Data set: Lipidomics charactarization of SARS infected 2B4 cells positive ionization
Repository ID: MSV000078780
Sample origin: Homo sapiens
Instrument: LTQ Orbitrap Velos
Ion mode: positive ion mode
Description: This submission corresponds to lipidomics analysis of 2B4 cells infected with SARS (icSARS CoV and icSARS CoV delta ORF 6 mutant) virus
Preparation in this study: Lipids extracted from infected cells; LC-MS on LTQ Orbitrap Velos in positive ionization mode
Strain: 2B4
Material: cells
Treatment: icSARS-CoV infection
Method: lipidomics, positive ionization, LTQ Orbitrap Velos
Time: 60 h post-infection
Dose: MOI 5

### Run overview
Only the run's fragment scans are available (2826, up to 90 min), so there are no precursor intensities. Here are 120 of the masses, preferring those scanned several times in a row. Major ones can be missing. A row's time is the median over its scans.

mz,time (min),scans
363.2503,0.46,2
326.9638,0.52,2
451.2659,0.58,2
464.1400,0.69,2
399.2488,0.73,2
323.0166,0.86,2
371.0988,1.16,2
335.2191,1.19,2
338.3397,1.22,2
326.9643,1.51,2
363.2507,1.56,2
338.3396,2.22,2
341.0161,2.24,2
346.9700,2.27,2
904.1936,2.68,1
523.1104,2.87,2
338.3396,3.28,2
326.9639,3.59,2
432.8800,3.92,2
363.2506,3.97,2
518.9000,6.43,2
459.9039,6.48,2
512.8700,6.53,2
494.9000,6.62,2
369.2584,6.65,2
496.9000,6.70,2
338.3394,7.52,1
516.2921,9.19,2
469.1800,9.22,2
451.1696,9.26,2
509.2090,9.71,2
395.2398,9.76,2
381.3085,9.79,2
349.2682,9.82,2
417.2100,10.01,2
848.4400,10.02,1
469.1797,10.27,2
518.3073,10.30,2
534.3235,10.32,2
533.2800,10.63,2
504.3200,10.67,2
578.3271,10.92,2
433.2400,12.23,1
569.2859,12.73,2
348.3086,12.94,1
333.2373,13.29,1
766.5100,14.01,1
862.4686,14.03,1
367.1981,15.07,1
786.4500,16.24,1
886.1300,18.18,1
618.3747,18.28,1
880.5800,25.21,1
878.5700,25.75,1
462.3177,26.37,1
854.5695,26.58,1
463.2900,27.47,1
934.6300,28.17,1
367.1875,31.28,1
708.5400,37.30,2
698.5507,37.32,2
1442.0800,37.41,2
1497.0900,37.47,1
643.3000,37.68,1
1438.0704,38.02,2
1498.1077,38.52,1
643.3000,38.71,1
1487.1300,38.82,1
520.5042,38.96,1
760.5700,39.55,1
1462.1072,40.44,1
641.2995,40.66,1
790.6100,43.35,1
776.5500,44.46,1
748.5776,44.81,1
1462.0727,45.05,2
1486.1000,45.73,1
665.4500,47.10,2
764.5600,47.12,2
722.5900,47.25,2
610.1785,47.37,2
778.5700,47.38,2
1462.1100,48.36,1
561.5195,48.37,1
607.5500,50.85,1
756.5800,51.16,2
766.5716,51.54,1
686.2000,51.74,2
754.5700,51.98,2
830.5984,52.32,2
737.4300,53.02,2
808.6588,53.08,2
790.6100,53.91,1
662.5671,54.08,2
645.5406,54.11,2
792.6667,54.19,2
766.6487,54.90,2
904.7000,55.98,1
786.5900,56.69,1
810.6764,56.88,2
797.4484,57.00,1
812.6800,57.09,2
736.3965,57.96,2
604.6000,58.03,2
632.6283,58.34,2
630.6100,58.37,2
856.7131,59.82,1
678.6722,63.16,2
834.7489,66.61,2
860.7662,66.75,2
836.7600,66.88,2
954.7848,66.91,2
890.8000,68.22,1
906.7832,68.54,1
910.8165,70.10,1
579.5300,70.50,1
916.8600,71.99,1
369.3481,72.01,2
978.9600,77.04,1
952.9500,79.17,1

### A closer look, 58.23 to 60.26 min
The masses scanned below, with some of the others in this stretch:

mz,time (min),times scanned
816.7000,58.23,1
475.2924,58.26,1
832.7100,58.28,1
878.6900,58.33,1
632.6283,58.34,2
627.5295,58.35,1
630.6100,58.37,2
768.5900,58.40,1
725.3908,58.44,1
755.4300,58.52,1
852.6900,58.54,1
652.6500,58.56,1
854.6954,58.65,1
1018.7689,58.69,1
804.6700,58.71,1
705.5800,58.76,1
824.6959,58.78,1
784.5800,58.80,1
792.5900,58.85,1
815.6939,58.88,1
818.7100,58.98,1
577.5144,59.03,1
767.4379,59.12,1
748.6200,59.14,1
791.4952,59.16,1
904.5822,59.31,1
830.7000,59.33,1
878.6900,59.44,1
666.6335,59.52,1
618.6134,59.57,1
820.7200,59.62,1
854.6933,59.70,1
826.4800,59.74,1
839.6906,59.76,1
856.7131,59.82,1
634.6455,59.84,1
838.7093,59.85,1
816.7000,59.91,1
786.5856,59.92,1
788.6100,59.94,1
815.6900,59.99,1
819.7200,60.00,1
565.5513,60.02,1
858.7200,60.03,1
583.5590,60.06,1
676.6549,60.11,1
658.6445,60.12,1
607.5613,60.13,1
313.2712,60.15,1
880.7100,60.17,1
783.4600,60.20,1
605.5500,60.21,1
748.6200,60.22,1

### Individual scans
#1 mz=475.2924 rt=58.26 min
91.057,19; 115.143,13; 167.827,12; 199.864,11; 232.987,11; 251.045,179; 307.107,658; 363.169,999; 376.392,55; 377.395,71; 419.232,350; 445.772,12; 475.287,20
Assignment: Ion C28H44O4P+, likely [M+H]+ of C28H43O4P; structure open. Likely class: Organic phosphoric acids and derivatives.
Structure candidates for C28H43O4P [M+H]+, most likely first:
- bis(2,4-ditert-butylphenyl) hydrogen phosphate, CC(C)(C)c1ccc(OP(=O)(O)Oc2ccc(C(C)(C)C)cc2C(C)(C)C)c(C(C)(C)C)c1: 36%
- none of these: 64%
Peak assignments:
- 251.045 C12H12O4P+
- 307.107 C16H20O4P+
- 363.169 C20H28O4P+
- 419.232 C24H36O4P+ loss of C4H8

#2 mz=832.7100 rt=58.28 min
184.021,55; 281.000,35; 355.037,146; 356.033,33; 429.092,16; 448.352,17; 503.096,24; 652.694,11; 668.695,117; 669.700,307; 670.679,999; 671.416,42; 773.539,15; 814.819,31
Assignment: Probably HexCer 42:0;O3, C48H95NO9, as [M+H]+. The selected precursor is its M+2 isotope peak.

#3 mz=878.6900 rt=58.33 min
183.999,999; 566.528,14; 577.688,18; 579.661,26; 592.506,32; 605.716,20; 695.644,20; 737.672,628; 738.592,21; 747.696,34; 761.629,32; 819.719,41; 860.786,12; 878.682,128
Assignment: Tentative composition C52H97NO7P+.
Peak assignments:
- 183.999 C3H7NO6P+

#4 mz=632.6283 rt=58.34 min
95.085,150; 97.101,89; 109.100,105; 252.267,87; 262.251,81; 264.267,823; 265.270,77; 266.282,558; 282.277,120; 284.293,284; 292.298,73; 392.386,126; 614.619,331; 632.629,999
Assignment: Fragments are those of a ceramide. Mass fits Cer 18:1;O2/24:0, C42H83NO3, as [M+H-H2O]+. Double-bond positions are not determined.
Peak assignments:
- 95.085 C7H11+
- 97.101 C7H13+
- 109.100 C8H13+
- 252.267 C17H34N+
- 262.251 C18H32N+
- 264.267 C18H34N+
- 266.282 C18H36N+
- 282.277 C18H36NO+
- 284.293 C18H38NO+
- 292.298 C20H38N+
- 392.386 C26H50NO+
- 614.619 C42H80NO+ loss of H2O
- 632.629 precursor

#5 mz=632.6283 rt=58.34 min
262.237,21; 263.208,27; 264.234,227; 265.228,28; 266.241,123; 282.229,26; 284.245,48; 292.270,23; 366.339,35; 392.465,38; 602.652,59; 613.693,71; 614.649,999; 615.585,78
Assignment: Likely inorganic or metal-containing ion. This scan alone may not settle the call.

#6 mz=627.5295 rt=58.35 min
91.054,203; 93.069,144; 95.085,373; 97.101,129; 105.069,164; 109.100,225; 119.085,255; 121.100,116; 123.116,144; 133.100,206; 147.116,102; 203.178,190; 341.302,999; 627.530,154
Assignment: Tentative composition C41H71O4+.
Peak assignments:
- 91.054 C7H7+
- 93.069 C7H9+
- 95.085 C7H11+
- 97.101 C7H13+
- 105.069 C8H9+
- 109.100 C8H13+
- 119.085 C9H11+
- 121.100 C9H13+
- 123.116 C9H15+
- 133.100 C10H13+
- 147.116 C11H15+
- 203.178 C15H23+
- 341.302 C21H41O3+
- 627.530 precursor

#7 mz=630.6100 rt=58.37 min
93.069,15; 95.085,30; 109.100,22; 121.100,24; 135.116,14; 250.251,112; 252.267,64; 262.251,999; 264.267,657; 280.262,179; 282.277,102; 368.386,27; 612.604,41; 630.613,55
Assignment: Tentatively the lipid Cer 42:2;O2 (C42H81NO3, [M+H-H2O]+).
Peak assignments:
- 250.251 C17H32N+
- 252.267 C17H34N+
- 262.251 C18H32N+
- 264.267 C18H34N+
- 280.262 C18H34NO+
- 282.277 C18H36NO+
- 612.604 C42H78NO+ loss of H2O
- 630.613 precursor

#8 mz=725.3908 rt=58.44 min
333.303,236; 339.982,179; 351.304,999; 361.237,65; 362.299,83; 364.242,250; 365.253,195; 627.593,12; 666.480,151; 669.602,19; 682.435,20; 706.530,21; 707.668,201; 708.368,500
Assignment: Neutral losses: NH3 to 708.368. Formula: undetermined. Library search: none.

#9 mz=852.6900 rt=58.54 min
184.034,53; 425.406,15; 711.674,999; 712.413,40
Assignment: Probably HexCer 42:0;O3, C48H95NO9, as [M+Na]+. Another ion of the same compound would help confirm this.

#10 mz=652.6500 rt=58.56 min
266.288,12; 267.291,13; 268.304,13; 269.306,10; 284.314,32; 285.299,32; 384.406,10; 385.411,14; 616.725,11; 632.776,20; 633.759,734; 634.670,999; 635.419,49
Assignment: Tentative composition C42H84NO3+. The selected precursor is its M+2 isotope peak.

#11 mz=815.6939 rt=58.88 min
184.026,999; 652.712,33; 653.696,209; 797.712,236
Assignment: Tentative composition C47H96N2O6P+.

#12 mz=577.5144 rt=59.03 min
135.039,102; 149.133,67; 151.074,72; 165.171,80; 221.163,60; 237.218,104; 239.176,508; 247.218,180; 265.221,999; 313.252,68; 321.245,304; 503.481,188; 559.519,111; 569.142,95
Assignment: Tentative composition C37H69O4+.

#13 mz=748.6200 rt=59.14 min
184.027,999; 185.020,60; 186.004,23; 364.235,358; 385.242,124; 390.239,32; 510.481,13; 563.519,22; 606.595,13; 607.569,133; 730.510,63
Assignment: Tentative composition C42H87NO7P+. Likely class: Glycerophospholipids. This scan alone may not settle the call.
Peak assignments:
- 185.020 C4H10O6P+
- 607.569 C39H75O4+

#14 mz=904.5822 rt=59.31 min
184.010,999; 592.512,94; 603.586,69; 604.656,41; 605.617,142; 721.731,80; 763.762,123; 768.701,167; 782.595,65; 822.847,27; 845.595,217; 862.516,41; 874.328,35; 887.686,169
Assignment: Tentative composition C47H87NO13P+. This scan alone may not settle the call.
Peak assignments:
- 184.010 C3H6NO8+

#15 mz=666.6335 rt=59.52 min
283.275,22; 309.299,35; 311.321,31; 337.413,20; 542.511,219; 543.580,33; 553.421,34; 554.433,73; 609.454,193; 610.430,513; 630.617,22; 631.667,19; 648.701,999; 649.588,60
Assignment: Tentative composition C42H84NO4+. This scan alone may not settle the call. Some main peaks are unassigned, so the spectrum may be mixed.

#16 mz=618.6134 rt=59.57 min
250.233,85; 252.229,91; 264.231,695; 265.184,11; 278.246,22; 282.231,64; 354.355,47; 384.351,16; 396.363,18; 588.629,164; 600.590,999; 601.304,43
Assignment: Tentative composition C41H80NO2+. This scan alone may not settle the call. Some main peaks are unassigned, so the spectrum may be mixed.

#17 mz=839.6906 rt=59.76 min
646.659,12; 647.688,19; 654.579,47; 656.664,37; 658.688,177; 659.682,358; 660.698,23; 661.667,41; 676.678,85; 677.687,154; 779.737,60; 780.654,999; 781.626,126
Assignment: Tentative composition C47H97N2NaO6P+. This scan alone may not settle the call.

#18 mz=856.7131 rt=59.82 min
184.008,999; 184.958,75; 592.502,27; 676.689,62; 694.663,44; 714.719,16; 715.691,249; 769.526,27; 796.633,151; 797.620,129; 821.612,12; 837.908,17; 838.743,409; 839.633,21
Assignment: Tentative composition C50H98NO9+. This scan alone may not settle the call.
Peak assignments:
- 184.008 C3H6NO8+
- 676.689 C45H90NO2+
- 694.663 C44H88NO4+
- 715.691 C48H91O3+

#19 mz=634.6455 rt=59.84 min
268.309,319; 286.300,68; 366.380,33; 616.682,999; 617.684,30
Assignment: Tentative composition C42H84NO2+. This scan alone may not settle the call. Some main peaks are unassigned, so the spectrum may be mixed.

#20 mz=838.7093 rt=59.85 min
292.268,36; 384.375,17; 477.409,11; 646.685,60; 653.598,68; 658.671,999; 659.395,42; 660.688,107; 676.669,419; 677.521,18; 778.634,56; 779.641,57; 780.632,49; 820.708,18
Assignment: Tentative composition C50H96NO8+. This scan alone may not settle the call.

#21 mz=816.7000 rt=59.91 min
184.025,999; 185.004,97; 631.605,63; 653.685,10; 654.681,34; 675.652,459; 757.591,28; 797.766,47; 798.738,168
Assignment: Tentative composition C47H96N2O6P+. The selected precursor is its M+1 isotope peak.

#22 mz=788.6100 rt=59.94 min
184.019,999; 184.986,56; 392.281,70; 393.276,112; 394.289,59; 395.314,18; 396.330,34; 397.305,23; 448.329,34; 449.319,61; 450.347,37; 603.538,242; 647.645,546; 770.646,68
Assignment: Tentative composition C44H87NO8P+. This scan alone may not settle the call. Some main peaks are unassigned, so the spectrum may be mixed.

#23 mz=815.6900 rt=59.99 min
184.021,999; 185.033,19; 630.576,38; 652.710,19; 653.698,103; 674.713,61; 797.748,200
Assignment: Tentative composition C47H96N2O6P+. This scan alone may not settle the call. Some main peaks are unassigned, so the spectrum may be mixed.

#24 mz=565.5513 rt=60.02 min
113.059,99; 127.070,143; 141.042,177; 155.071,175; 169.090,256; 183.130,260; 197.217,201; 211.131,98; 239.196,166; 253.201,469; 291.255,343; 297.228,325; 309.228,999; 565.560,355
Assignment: Tentative composition C37H73O3+. Another ion of the same compound would help confirm this. Some main peaks are unassigned, so the spectrum may be mixed.

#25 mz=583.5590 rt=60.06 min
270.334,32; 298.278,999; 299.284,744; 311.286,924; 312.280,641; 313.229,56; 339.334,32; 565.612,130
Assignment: Tentative composition C37H75O4+. This scan alone may not settle the call.

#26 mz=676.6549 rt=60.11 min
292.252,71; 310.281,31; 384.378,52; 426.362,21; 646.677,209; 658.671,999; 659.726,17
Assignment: Tentative composition C44H86NO3+. Some main peaks are unassigned, so the spectrum may be mixed.

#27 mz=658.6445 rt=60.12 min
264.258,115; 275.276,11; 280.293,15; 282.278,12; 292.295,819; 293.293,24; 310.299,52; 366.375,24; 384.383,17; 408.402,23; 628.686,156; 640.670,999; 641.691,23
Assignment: Tentative composition C44H84NO2+. This scan alone may not settle the call. Some main peaks are unassigned, so the spectrum may be mixed.

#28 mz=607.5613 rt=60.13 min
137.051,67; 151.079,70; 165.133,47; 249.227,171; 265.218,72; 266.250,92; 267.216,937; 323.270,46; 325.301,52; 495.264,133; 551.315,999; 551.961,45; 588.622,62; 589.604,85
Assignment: The ion is C39H75O4+. This scan alone may not settle the call.

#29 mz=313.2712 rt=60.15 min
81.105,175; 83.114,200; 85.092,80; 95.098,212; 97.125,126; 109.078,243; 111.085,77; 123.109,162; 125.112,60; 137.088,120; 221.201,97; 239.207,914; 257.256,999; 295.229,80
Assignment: Tentative composition C19H37O3+. This scan alone may not settle the call. Some main peaks are unassigned, so the spectrum may be mixed.

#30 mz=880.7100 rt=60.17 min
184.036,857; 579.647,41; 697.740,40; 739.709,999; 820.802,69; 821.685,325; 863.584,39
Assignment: Probably PC O-44:4, C52H98NO7P, as [M+H]+. This scan alone may not settle the call.
Peak assignments:
- 184.036 C4H11NO5P+
- 579.647 C40H83O+

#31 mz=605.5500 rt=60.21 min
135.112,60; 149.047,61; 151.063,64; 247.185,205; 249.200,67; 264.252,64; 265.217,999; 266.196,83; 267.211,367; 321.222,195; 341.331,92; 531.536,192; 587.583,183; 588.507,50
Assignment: Ion C39H73O4+, likely [M+H-H2O]+ of C39H74O5; structure open. Likely class: Glycerolipids. This scan alone may not settle the call.
Peak assignments:
- 265.217 C17H29O2+
- 267.211 C20H27+

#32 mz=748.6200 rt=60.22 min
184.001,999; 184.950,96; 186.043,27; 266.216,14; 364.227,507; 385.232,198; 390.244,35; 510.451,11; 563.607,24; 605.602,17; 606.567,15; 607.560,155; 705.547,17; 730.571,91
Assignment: Formula candidates: C42H87NO7P+, score 0.39. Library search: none.

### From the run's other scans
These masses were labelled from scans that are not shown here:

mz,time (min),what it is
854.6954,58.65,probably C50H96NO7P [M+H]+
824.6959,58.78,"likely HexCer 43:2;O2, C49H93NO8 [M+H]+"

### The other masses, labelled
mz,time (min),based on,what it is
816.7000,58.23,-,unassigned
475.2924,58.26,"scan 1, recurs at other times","probably C28H43O4P [M+H]+ (perhaps background, or a peak's tail)"
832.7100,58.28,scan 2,perhaps an isotope peak of C48H96NO9+
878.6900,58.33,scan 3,tentatively C52H97NO7P+
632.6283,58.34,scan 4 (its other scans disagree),"Cer 18:1;O2/24:0, C42H83NO3 [M+H-H2O]+"
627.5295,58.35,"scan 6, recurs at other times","tentatively C41H71O4+ (perhaps background, or a peak's tail)"
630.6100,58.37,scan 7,"tentatively Cer 42:2;O2, C42H81NO3 [M+H-H2O]+"
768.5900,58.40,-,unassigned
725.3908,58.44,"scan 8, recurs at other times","unassigned (perhaps background, or a peak's tail)"
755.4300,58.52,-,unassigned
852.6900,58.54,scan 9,"likely HexCer 42:0;O3, C48H95NO9 [M+Na]+"
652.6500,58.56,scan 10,perhaps an isotope peak of C42H84NO3+
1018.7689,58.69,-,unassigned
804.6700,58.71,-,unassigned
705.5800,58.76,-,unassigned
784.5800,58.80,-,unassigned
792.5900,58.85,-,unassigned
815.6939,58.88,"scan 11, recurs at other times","tentatively C47H96N2O6P+ (perhaps background, or a peak's tail)"
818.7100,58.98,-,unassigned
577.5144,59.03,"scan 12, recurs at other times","tentatively C37H69O4+ (perhaps background, or a peak's tail)"
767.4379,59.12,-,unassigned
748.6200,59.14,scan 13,tentatively C42H87NO7P+
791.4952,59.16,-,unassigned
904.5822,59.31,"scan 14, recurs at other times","tentatively C47H87NO13P+ (perhaps background, or a peak's tail)"
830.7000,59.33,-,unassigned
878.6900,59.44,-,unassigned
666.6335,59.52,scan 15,tentatively C42H84NO4+ (the spectrum may be mixed)
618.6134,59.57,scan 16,tentatively C41H80NO2+ (the spectrum may be mixed)
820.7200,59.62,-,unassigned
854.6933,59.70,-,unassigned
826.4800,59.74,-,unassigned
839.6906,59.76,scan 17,tentatively C47H97N2NaO6P+
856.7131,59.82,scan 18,tentatively C50H98NO9+
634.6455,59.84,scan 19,tentatively C42H84NO2+ (the spectrum may be mixed)
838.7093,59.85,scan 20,tentatively C50H96NO8+
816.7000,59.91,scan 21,perhaps an isotope peak of C47H96N2O6P+
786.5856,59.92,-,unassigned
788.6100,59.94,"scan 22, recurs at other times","tentatively C44H87NO8P+ (the spectrum may be mixed) (perhaps background, or a peak's tail)"
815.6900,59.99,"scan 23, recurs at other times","tentatively C47H96N2O6P+ (the spectrum may be mixed) (perhaps background, or a peak's tail)"
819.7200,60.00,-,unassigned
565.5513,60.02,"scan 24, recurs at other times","tentatively C37H73O3+ (the spectrum may be mixed) (perhaps background, or a peak's tail)"
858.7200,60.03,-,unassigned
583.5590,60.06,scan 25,tentatively C37H75O4+
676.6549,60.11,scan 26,tentatively C44H86NO3+ (the spectrum may be mixed)
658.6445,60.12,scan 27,tentatively C44H84NO2+ (the spectrum may be mixed)
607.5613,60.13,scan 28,probably C39H75O4+
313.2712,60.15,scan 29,tentatively C19H37O3+ (the spectrum may be mixed)
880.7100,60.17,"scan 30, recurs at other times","likely PC O-44:4, C52H98NO7P [M+H]+ (perhaps background, or a peak's tail)"
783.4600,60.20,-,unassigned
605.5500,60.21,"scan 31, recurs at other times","probably C39H74O5 [M+H-H2O]+ (perhaps background, or a peak's tail)"
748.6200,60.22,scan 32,unassigned